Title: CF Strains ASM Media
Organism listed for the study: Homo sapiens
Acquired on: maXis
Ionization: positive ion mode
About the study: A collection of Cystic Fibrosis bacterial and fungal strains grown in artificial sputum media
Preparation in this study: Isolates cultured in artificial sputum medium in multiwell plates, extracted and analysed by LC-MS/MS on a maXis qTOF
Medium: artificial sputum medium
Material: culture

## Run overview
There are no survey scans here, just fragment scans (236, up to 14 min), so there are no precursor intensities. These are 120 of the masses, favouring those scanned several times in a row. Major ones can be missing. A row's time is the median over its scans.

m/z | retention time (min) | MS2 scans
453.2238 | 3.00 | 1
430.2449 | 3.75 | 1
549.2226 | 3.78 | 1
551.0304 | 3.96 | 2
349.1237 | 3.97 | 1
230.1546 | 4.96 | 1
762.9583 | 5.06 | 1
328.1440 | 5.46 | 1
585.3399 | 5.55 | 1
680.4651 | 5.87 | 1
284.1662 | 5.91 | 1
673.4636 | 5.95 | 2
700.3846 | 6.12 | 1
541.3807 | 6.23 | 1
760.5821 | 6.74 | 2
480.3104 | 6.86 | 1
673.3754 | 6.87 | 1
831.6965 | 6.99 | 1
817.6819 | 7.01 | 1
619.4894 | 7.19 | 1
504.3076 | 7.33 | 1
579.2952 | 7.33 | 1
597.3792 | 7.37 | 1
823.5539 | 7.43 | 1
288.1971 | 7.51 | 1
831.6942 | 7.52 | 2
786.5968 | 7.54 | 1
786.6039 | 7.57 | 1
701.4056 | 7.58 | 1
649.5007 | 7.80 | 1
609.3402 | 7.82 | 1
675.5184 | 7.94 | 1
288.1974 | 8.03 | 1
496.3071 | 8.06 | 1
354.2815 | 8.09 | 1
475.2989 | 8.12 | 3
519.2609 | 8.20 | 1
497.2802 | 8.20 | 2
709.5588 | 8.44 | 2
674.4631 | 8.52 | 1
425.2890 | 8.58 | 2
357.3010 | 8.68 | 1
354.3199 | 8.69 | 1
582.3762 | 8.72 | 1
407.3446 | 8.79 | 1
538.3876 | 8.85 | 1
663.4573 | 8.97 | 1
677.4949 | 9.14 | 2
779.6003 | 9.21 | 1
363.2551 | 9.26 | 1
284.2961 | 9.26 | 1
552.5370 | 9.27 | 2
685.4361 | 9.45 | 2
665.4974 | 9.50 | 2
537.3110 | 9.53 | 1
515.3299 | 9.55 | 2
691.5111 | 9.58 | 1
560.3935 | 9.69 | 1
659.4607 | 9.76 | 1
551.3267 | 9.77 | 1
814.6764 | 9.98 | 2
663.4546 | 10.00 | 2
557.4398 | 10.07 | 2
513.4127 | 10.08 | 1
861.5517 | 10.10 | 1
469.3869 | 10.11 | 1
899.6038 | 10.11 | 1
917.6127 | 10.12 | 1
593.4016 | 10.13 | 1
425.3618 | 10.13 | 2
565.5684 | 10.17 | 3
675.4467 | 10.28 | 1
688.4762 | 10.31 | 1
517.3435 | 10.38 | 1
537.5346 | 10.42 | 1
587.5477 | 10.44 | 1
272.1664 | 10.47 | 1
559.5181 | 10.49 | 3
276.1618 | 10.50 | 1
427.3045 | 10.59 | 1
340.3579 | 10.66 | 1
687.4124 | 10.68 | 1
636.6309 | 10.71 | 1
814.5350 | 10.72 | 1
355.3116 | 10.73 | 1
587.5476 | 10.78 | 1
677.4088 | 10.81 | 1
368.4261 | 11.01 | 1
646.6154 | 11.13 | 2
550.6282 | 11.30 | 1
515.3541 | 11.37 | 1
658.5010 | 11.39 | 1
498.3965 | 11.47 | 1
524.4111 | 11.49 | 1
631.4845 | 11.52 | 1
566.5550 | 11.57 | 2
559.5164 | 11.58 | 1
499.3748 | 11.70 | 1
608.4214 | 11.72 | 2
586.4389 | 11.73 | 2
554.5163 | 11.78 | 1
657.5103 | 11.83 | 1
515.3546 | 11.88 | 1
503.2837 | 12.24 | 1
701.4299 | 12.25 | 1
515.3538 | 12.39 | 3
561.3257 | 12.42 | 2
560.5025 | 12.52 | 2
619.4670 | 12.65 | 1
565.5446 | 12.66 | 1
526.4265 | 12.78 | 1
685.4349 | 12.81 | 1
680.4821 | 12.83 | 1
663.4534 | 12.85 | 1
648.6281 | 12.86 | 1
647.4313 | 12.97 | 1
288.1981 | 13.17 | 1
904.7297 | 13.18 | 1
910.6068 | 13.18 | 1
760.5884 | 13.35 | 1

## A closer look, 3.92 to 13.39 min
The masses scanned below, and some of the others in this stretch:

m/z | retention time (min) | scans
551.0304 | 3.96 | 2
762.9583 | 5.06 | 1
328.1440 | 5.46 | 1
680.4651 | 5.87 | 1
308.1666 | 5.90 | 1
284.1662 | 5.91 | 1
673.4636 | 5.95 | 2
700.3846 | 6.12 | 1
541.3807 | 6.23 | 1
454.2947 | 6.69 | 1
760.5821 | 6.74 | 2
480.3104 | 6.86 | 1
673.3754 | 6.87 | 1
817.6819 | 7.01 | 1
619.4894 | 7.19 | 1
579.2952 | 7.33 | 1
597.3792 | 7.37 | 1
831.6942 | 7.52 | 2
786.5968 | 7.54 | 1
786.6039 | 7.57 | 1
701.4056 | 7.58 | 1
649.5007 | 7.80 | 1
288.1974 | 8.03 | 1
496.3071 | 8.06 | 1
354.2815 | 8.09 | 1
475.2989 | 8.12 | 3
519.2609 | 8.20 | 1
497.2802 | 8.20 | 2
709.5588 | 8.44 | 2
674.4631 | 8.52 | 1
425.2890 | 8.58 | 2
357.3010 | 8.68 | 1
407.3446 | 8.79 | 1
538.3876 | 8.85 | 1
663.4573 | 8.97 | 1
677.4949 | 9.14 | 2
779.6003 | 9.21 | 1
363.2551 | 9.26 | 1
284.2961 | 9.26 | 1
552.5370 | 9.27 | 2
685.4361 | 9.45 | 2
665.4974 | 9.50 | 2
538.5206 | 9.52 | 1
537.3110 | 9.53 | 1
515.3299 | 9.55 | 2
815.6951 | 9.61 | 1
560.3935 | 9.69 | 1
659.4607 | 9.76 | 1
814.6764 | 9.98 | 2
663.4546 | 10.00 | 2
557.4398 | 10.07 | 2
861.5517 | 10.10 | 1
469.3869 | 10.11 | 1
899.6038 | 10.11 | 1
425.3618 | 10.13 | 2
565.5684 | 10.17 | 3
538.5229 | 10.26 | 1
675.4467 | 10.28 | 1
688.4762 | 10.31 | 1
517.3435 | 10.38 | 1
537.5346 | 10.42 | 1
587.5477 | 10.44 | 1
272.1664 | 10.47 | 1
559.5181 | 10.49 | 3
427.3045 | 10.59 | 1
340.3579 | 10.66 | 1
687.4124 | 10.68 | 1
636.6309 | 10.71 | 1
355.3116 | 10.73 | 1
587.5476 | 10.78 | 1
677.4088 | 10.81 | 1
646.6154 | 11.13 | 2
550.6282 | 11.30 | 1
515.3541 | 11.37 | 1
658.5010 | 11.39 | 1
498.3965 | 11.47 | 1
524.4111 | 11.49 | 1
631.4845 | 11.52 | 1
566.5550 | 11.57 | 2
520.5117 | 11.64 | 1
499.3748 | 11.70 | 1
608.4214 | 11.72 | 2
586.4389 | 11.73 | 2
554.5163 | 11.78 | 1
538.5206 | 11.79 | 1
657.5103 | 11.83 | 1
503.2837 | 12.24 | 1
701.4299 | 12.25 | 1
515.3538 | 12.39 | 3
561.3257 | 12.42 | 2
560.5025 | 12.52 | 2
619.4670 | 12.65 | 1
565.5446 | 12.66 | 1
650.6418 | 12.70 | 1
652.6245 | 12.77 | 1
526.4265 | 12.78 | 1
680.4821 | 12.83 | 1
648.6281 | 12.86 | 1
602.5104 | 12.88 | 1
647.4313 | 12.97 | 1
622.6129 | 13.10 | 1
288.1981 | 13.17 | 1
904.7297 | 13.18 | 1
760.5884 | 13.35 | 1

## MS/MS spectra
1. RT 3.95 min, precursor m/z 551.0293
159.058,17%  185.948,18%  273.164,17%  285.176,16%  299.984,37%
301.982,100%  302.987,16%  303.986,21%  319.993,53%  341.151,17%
Likely inorganic or metal-containing ion. A better scan would help confirm this. Confidence 0.77.

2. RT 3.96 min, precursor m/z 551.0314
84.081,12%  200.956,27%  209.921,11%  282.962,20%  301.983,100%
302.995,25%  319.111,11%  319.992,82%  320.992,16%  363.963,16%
Likely inorganic or metal-containing ion. A better scan would help confirm this. Confidence 0.74.

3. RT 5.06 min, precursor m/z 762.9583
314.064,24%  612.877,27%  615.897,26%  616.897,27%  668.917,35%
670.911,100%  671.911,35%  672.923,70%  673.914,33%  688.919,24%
Losses from the precursor: C6H10O4 to 616.897.

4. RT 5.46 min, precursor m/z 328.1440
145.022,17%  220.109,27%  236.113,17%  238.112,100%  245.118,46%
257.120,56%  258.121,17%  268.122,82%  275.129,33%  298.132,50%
Losses from the precursor: CH2O to 298.132, C2H4O2 to 268.122.

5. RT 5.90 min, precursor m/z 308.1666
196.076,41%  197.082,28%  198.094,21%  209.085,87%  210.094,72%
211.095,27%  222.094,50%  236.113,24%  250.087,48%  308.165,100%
Best ion formula, uncertain: C20H22NO2+. A better scan would help confirm this.

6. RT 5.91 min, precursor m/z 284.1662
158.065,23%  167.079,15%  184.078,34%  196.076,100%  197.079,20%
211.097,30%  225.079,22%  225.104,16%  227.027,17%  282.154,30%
Best ion formula, uncertain: C18H22NO2+. Some main peaks are unassigned, so the spectrum may be mixed.

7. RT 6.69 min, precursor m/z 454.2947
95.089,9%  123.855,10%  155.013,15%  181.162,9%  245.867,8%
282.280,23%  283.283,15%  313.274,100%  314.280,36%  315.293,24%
Fragments are those of a lysophosphatidylethanolamine. Mass fits LPE 16:0, C21H44NO7P, as [M+H]+. The spectrum gives chain length, not branching or attachment site.
Annotated peaks:
m/z 282.280 C18H36NO+
m/z 313.274 C19H37O3+

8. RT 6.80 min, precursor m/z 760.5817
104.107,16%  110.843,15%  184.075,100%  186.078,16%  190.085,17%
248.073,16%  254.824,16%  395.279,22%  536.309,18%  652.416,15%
Lipid: PC 34:1 (C42H82NO8P, [M+H]+). Only the total of carbons and double bonds is known.
Annotated peaks:
m/z 104.107 C5H14NO+
m/z 184.075 C12H10NO+
m/z 190.085 C11H12NO2+
m/z 395.279 C23H39O5+

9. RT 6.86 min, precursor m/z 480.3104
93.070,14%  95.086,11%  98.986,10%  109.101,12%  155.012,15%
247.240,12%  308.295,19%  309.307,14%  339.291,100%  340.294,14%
Level 3: LPE 18:1 | C23H46NO7P | [M+H]+. The chain is known only by its carbons and double bonds.
Annotated peaks:
m/z 93.070 C7H9+
m/z 95.086 C7H11+
m/z 109.101 C8H13+
m/z 308.295 C20H38NO+
m/z 339.291 C21H39O3+

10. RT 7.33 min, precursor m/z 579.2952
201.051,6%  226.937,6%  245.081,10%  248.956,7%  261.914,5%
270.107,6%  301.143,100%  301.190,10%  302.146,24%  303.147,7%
Best ion formula, uncertain: C32H44NaO8+. A better scan would help confirm this. Confidence 0.75.
Annotated peaks:
m/z 201.051 C10H10NaO3+
m/z 245.081 C14H13O4+

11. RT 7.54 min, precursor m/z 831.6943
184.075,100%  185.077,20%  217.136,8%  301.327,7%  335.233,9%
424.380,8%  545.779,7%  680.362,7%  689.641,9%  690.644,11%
C47H96N2O7P+; most likely C47H92NO7P as [M+NH4]+. No structure assigned. Confidence 0.74. Class: Glycerophospholipids.
Annotated peaks:
m/z 184.075 C12H10NO+
m/z 424.380 C26H50NO3+

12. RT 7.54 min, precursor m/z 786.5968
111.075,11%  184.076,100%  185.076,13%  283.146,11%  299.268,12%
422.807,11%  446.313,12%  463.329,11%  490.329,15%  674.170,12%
Best ion formula, uncertain: C44H85NO8P+.

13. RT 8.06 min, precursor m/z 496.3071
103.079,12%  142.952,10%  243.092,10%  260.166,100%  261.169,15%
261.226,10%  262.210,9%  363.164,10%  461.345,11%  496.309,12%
Unassigned.

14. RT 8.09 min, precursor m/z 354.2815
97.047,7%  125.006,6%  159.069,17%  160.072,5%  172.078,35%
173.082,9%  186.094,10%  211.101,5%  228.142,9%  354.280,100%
Best ion formula, uncertain: C24H36NO+. A better scan would help confirm this.

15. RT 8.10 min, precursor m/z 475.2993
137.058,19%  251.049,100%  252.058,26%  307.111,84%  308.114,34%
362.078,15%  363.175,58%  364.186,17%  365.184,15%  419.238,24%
Best ion formula, uncertain: C28H44O4P+. A better scan would help confirm this.

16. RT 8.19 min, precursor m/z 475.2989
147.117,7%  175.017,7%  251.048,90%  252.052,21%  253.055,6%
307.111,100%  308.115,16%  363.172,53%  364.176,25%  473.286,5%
[M+H]+ of C28H43O4P; best candidate, uncertain: bis(2,4-ditert-butylphenyl) hydrogen phosphate, CC(C)(C)c1ccc(OP(=O)(O)Oc2ccc(C(C)(C)C)cc2C(C)(C)C)c(C(C)(C)C)c1. Confidence 0.67. Class: Organic phosphoric acids and derivatives.
Possible structures for C28H43O4P [M+H]+ (probability):
bis(2,4-ditert-butylphenyl) hydrogen phosphate, CC(C)(C)c1ccc(OP(=O)(O)Oc2ccc(C(C)(C)C)cc2C(C)(C)C)c(C(C)(C)C)c1, p=67%
none of these, p=33%
Annotated peaks:
m/z 147.117 C11H15+
m/z 307.111 C16H20O4P+
m/z 363.172 C20H28O4P+

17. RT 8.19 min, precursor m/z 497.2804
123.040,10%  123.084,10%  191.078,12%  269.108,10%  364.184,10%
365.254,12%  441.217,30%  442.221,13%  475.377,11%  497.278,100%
Best ion formula, uncertain: C28H43NaO4P+. Another ion of the same compound would help confirm this.

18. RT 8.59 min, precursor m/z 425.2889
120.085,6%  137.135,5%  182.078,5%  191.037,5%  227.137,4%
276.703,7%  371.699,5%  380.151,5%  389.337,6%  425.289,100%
Best ion formula, uncertain: C22H42NaO6+. A better scan would help confirm this.

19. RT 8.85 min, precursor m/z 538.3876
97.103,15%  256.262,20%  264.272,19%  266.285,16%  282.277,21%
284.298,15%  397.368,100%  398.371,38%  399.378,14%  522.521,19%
lysophosphatidylethanolamine; LPE 22:0; C27H56NO7P; [M+H]+.
Annotated peaks:
m/z 97.103 C7H13+
m/z 256.262 C16H34NO+
m/z 266.285 C18H36N+
m/z 282.277 C18H36NO+
m/z 397.368 C25H49O3+

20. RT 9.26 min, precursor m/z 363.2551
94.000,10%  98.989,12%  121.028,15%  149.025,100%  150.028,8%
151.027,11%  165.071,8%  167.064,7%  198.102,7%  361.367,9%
Ion formula C22H35O4+; adduct and structure open. A better scan would help confirm this. Some main peaks are unassigned, so the spectrum may be mixed.

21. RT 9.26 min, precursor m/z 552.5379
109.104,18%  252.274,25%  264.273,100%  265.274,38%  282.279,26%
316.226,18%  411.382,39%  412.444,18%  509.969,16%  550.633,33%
Best ion formula, uncertain: C35H70NO3+. Some main peaks are unassigned, so the spectrum may be mixed.

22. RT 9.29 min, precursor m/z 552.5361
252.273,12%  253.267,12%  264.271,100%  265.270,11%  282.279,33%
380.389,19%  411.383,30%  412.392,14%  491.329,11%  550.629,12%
The fragments point to ceramide: Cer 18:1;O2/17:0, C35H69NO3, [M+H]+. Double-bond positions are not determined.
Annotated peaks:
m/z 282.279 C18H36NO+
m/z 380.389 C25H50NO+
m/z 411.383 C26H51O3+

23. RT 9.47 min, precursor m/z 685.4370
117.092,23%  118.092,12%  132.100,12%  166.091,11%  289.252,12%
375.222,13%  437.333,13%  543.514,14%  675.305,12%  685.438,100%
Ion formula C42H63NaO4P+; adduct and structure open. Another ion of the same compound would help confirm this.

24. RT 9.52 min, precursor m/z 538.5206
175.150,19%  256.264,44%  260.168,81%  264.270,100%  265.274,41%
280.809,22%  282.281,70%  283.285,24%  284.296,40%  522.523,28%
[M+H]+ of Cer 18:1;O2/16:0, C34H67NO3 (rule-based lipid annotation). Double-bond positions are not determined.
Annotated peaks:
m/z 256.264 C16H34NO+
m/z 264.270 C18H34N+
m/z 282.281 C18H36NO+
m/z 284.296 C18H38NO+

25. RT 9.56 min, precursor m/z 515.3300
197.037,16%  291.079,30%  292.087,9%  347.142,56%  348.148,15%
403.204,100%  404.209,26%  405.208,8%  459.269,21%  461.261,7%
C31H48O4P+; most likely C31H47O4P as [M+H]+. No structure assigned. Confidence 0.86.
Possible structures for C31H47O4P [M+H]+ (probability):
CC(=O)CP(=O)(Oc1ccc(C(C)(C)C)cc1C(C)(C)C)Oc1ccc(C(C)(C)C)cc1C(C)(C)C (in silico), p=6%
CC(C)(C)c1cc2c(c(C(C)(C)C)c1)OP(=O)(O)Oc1c(cc(C(C)(C)C)cc1C(C)(C)C)CCC2, p=6%
none of these, p=88%
Annotated peaks:
m/z 197.037 C9H10O3P+
m/z 291.079 C15H16O4P+
m/z 347.142 C19H24O4P+
m/z 403.204 C23H32O4P+
m/z 459.269 C27H40O4P+ (C4H8 lost)

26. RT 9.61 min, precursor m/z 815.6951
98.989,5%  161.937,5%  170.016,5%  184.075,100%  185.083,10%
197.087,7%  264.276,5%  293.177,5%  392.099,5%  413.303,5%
Probably SM 42:1;O2, C47H95N2O6P, as [M+H]+. Confidence 0.74.
Annotated peaks:
m/z 184.075 C12H10NO+

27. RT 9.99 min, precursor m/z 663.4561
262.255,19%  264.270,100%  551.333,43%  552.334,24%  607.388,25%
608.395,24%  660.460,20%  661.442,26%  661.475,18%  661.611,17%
Best ion formula, uncertain: C42H64O4P+. Some main peaks are unassigned, so the spectrum may be mixed.

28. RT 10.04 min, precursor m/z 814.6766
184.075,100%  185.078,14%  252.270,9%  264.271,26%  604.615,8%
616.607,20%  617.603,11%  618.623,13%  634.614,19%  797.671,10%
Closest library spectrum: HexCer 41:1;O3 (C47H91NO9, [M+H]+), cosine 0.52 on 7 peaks; too weak to name it. Losses from the precursor: C6H12O6 to 634.614.

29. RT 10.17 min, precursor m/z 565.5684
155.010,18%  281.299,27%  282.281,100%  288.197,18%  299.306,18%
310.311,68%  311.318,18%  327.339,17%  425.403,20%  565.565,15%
Tentatively N-[2-(hexadecanoylamino)ethyl]octadecanamide, CCCCCCCCCCCCCCCCCC(=O)NCCNC(=O)CCCCCCCCCCCCCCC or a related isomer (C36H72N2O2, [M+H]+). A better scan would help confirm this. Confidence 0.69.
Annotated peaks:
m/z 282.281 C18H36NO+
m/z 299.306 C18H39N2O+
m/z 310.311 C20H40NO+
m/z 327.339 C20H43N2O+
m/z 565.565 precursor

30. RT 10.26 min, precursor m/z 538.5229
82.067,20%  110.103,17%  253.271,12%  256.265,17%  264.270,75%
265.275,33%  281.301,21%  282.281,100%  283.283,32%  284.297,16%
Fragments are those of a ceramide. Mass fits Cer 18:1;O2/16:0, C34H67NO3, as [M+H]+. Double-bond positions are not determined.
Annotated peaks:
m/z 256.265 C16H34NO+
m/z 264.270 C18H34N+
m/z 282.281 C18H36NO+
m/z 284.297 C18H38NO+

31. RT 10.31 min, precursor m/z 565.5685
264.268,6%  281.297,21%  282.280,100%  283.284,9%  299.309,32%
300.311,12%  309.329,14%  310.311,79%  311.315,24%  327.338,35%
[M+H]+ of C36H72N2O2; probably N-[2-(hexadecanoylamino)ethyl]octadecanamide, CCCCCCCCCCCCCCCCCC(=O)NCCNC(=O)CCCCCCCCCCCCCCC or a near isomer. Confidence 0.71.
Annotated peaks:
m/z 264.268 C18H34N+
m/z 281.297 C18H37N2+
m/z 282.280 C18H36NO+
m/z 309.329 C20H41N2+
m/z 310.311 C20H40NO+
m/z 327.338 C20H43N2O+

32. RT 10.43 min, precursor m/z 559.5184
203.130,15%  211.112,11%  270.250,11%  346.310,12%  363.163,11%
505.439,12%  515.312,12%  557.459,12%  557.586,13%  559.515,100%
Best ion formula, uncertain: C34H68N2NaO2+. Another ion of the same compound would help confirm this.

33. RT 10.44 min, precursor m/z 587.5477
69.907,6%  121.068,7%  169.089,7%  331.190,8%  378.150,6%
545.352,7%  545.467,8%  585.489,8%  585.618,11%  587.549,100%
Ion formula C36H72N2NaO2+; adduct and structure open. Another ion of the same compound would help confirm this.

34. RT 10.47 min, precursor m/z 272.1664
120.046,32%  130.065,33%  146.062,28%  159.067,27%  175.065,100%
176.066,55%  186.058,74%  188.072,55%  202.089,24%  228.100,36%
Ion formula C17H22NO2+; adduct and structure open. A better scan would help confirm this. Some main peaks are unassigned, so the spectrum may be mixed.

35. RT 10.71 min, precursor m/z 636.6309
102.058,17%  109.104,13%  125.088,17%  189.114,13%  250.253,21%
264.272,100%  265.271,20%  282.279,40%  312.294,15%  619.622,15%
Lipid: Cer 18:1;O2/23:0 (C41H81NO3, [M+H]+).
Annotated peaks:
m/z 250.253 C17H32N+
m/z 282.279 C18H36NO+

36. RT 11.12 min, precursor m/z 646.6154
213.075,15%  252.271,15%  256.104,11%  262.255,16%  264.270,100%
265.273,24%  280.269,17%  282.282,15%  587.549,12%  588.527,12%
Level 3: Cer 18:1;O2/24:2 | C42H79NO3 | [M+H]+.
Annotated peaks:
m/z 262.255 C18H32N+
m/z 264.270 C18H34N+
m/z 282.282 C18H36NO+

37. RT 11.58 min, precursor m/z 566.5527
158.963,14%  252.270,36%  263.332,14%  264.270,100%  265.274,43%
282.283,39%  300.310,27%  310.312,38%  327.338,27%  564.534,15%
Probably Cer 36:1;O2, C36H71NO3, as [M+H]+.

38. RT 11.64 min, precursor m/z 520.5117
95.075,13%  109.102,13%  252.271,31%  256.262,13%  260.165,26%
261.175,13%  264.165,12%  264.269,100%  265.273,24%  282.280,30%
The fragments point to ceramide: Cer 18:1;O2/16:0, C34H67NO3, [M+H-H2O]+.
Annotated peaks:
m/z 109.102 C8H13+
m/z 252.271 C17H34N+
m/z 256.262 C16H34NO+
m/z 264.269 C18H34N+
m/z 282.280 C18H36NO+

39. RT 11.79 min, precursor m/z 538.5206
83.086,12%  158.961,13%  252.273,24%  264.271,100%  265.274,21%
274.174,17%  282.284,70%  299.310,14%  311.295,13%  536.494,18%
Ion formula C34H68NO3+; adduct and structure open. Some main peaks are unassigned, so the spectrum may be mixed.

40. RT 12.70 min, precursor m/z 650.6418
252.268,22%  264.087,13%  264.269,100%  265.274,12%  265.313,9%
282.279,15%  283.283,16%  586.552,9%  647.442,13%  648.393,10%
[M+H]+ of Cer 18:1;O2/24:0, C42H83NO3 (rule-based lipid annotation). Double-bond positions are not determined.
Annotated peaks:
m/z 252.268 C17H34N+
m/z 264.269 C18H34N+
m/z 282.279 C18H36NO+

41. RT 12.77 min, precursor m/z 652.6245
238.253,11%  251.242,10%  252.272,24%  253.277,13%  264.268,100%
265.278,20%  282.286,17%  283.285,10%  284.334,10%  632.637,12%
Probably Cer 41:1;O3, C41H81NO4, as [M+H]+. Confidence 0.74.
Annotated peaks:
m/z 238.253 C16H32N+
m/z 264.268 C18H34N+

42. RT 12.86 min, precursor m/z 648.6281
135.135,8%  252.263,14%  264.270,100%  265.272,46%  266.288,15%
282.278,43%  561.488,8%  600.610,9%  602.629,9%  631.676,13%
The fragments point to ceramide: Cer 18:1;O2/24:1, C42H81NO3, [M+H]+. Double-bond positions are not determined.
Annotated peaks:
m/z 264.270 C18H34N+
m/z 282.278 C18H36NO+
m/z 600.610 C41H78NO+ (CH4O2 lost)

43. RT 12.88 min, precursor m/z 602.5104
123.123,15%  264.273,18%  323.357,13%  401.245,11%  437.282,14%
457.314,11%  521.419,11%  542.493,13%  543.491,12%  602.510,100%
Best ion formula, uncertain: C36H69NNaO4+. Another ion of the same compound would help confirm this.

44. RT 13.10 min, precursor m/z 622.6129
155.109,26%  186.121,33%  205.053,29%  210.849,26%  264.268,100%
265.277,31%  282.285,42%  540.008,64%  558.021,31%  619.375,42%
Probably Cer 40:1;O2, C40H79NO3, as [M+H]+.

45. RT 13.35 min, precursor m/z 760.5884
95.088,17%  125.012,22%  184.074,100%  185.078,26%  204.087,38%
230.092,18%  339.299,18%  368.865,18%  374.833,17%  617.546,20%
Probably PC 34:1, C42H82NO8P, as [M+H]+. Some main peaks are unassigned, so the spectrum may be mixed.

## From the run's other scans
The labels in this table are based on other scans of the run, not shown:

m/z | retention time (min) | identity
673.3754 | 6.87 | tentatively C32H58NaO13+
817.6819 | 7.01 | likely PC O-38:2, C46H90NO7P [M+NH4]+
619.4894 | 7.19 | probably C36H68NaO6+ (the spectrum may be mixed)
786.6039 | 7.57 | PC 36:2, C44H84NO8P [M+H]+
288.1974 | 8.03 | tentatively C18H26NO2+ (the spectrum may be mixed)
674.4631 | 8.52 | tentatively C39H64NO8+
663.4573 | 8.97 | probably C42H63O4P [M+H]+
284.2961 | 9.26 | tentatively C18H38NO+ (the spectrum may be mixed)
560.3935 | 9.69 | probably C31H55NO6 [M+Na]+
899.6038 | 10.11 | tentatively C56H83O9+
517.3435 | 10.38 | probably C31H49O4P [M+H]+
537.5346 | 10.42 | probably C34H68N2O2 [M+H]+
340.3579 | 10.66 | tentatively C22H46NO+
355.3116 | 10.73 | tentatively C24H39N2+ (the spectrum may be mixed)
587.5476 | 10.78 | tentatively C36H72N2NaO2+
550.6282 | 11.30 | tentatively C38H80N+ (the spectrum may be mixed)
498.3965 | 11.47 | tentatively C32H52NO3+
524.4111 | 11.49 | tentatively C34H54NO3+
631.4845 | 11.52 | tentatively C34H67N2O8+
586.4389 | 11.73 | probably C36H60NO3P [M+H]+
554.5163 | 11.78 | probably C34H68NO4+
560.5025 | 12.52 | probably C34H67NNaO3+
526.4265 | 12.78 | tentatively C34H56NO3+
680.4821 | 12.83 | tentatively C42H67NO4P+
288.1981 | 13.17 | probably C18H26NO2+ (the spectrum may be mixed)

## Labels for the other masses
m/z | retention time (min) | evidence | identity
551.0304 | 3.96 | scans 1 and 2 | probably an inorganic or metal-containing ion
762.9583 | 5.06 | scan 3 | unlabelled
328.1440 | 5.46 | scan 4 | unlabelled
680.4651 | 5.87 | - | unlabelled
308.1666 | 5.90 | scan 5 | tentatively C20H22NO2+
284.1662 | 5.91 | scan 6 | tentatively C18H22NO2+ (the spectrum may be mixed)
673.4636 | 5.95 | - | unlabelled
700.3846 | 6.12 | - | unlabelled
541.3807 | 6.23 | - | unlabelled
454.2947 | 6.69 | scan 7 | LPE 16:0, C21H44NO7P [M+H]+
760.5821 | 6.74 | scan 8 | PC 34:1, C42H82NO8P [M+H]+
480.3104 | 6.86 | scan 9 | LPE 18:1, C23H46NO7P [M+H]+
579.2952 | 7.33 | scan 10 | tentatively C32H44NaO8+
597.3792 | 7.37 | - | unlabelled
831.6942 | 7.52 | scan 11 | probably C47H92NO7P [M+NH4]+
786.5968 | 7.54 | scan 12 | tentatively C44H85NO8P+
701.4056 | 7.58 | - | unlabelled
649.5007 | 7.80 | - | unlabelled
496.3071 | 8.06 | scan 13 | unlabelled
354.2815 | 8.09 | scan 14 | tentatively C24H36NO+
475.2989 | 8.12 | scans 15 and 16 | tentatively bis(2,4-ditert-butylphenyl) hydrogen phosphate, C28H43O4P [M+H]+, usually a lab contaminant
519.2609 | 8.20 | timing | probably [M+2Na-H]+ of the molecule that gives 475.2989 (C28H43O4P), usually a lab contaminant
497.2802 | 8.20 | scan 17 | tentatively C28H43NaO4P+
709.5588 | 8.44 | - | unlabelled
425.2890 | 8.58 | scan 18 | tentatively C22H42NaO6+
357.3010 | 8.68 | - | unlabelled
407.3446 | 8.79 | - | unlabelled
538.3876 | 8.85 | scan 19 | LPE 22:0, C27H56NO7P [M+H]+
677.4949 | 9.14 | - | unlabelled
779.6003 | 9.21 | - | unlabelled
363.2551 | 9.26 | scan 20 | probably C22H35O4+ (the spectrum may be mixed)
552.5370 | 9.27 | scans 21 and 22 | Cer 18:1;O2/17:0, C35H69NO3 [M+H]+
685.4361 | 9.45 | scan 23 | probably C42H63NaO4P+
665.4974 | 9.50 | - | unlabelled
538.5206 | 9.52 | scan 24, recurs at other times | Cer 18:1;O2/16:0, C34H67NO3 [M+H]+ (perhaps background, or a peak's tail)
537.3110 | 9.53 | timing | probably [M+Na]+ of the molecule that gives 515.3299 (C31H47O4P)
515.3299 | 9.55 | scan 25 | probably C31H47O4P [M+H]+
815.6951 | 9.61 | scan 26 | likely SM 42:1;O2, C47H95N2O6P [M+H]+
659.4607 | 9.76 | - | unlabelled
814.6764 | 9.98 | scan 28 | unlabelled
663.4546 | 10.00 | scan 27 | tentatively C42H64O4P+ (the spectrum may be mixed)
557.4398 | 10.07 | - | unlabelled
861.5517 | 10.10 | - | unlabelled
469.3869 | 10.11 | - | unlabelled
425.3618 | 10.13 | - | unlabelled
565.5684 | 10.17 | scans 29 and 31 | likely N-[2-(hexadecanoylamino)ethyl]octadecanamide or an isomer, C36H72N2O2 [M+H]+, usually a lab contaminant
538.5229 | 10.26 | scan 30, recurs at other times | Cer 18:1;O2/16:0, C34H67NO3 [M+H]+ (perhaps background, or a peak's tail)
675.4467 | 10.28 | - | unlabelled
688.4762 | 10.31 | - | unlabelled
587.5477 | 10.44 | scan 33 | probably C36H72N2NaO2+
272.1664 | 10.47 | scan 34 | probably C17H22NO2+ (the spectrum may be mixed)
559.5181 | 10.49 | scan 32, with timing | probably [M+Na]+ of the molecule that gives 537.5346 (C34H68N2O2)
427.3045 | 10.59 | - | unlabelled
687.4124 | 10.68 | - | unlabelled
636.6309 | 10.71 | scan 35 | Cer 18:1;O2/23:0, C41H81NO3 [M+H]+
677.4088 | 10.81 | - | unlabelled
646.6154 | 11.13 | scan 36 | Cer 18:1;O2/24:2, C42H79NO3 [M+H]+
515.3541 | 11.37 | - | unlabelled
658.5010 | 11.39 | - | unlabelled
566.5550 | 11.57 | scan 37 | likely Cer 36:1;O2, C36H71NO3 [M+H]+
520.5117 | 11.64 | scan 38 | Cer 18:1;O2/16:0, C34H67NO3 [M+H-H2O]+
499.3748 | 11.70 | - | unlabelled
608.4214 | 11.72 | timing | probably [M+Na]+ of the molecule that gives 586.4389 (C36H60NO3P)
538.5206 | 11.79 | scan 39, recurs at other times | probably C34H68NO3+ (the spectrum may be mixed) (perhaps background, or a peak's tail)
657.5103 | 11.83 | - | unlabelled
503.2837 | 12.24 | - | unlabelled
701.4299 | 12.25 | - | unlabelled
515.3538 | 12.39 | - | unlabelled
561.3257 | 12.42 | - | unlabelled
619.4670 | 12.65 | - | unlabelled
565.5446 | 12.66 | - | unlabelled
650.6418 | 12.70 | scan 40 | Cer 18:1;O2/24:0, C42H83NO3 [M+H]+
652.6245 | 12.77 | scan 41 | likely Cer 41:1;O3, C41H81NO4 [M+H]+
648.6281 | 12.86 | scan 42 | Cer 18:1;O2/24:1, C42H81NO3 [M+H]+
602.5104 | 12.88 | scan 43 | tentatively C36H69NNaO4+
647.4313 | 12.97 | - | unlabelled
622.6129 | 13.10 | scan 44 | likely Cer 40:1;O2, C40H79NO3 [M+H]+
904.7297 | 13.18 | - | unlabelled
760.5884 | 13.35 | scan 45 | likely PC 34:1, C42H82NO8P [M+H]+ (the spectrum may be mixed)

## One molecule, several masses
- At 8.12 min, 2 masses probably come from one molecule, tentatively bis(2,4-ditert-butylphenyl) hydrogen phosphate (C28H43O4P), usually a lab contaminant: 475.2989 [M+H]+ and 519.2609 [M+2Na-H]+.
- At 9.55 min, 2 masses probably come from one molecule, C31H47O4P: 515.3299 [M+H]+ and 537.3110 [M+Na]+.
- At 10.42 min, 2 masses probably come from one molecule, C34H68N2O2: 537.5346 [M+H]+ and 559.5181 [M+Na]+.
- At 11.73 min, 2 masses probably come from one molecule, C36H60NO3P: 586.4389 [M+H]+ and 608.4214 [M+Na]+.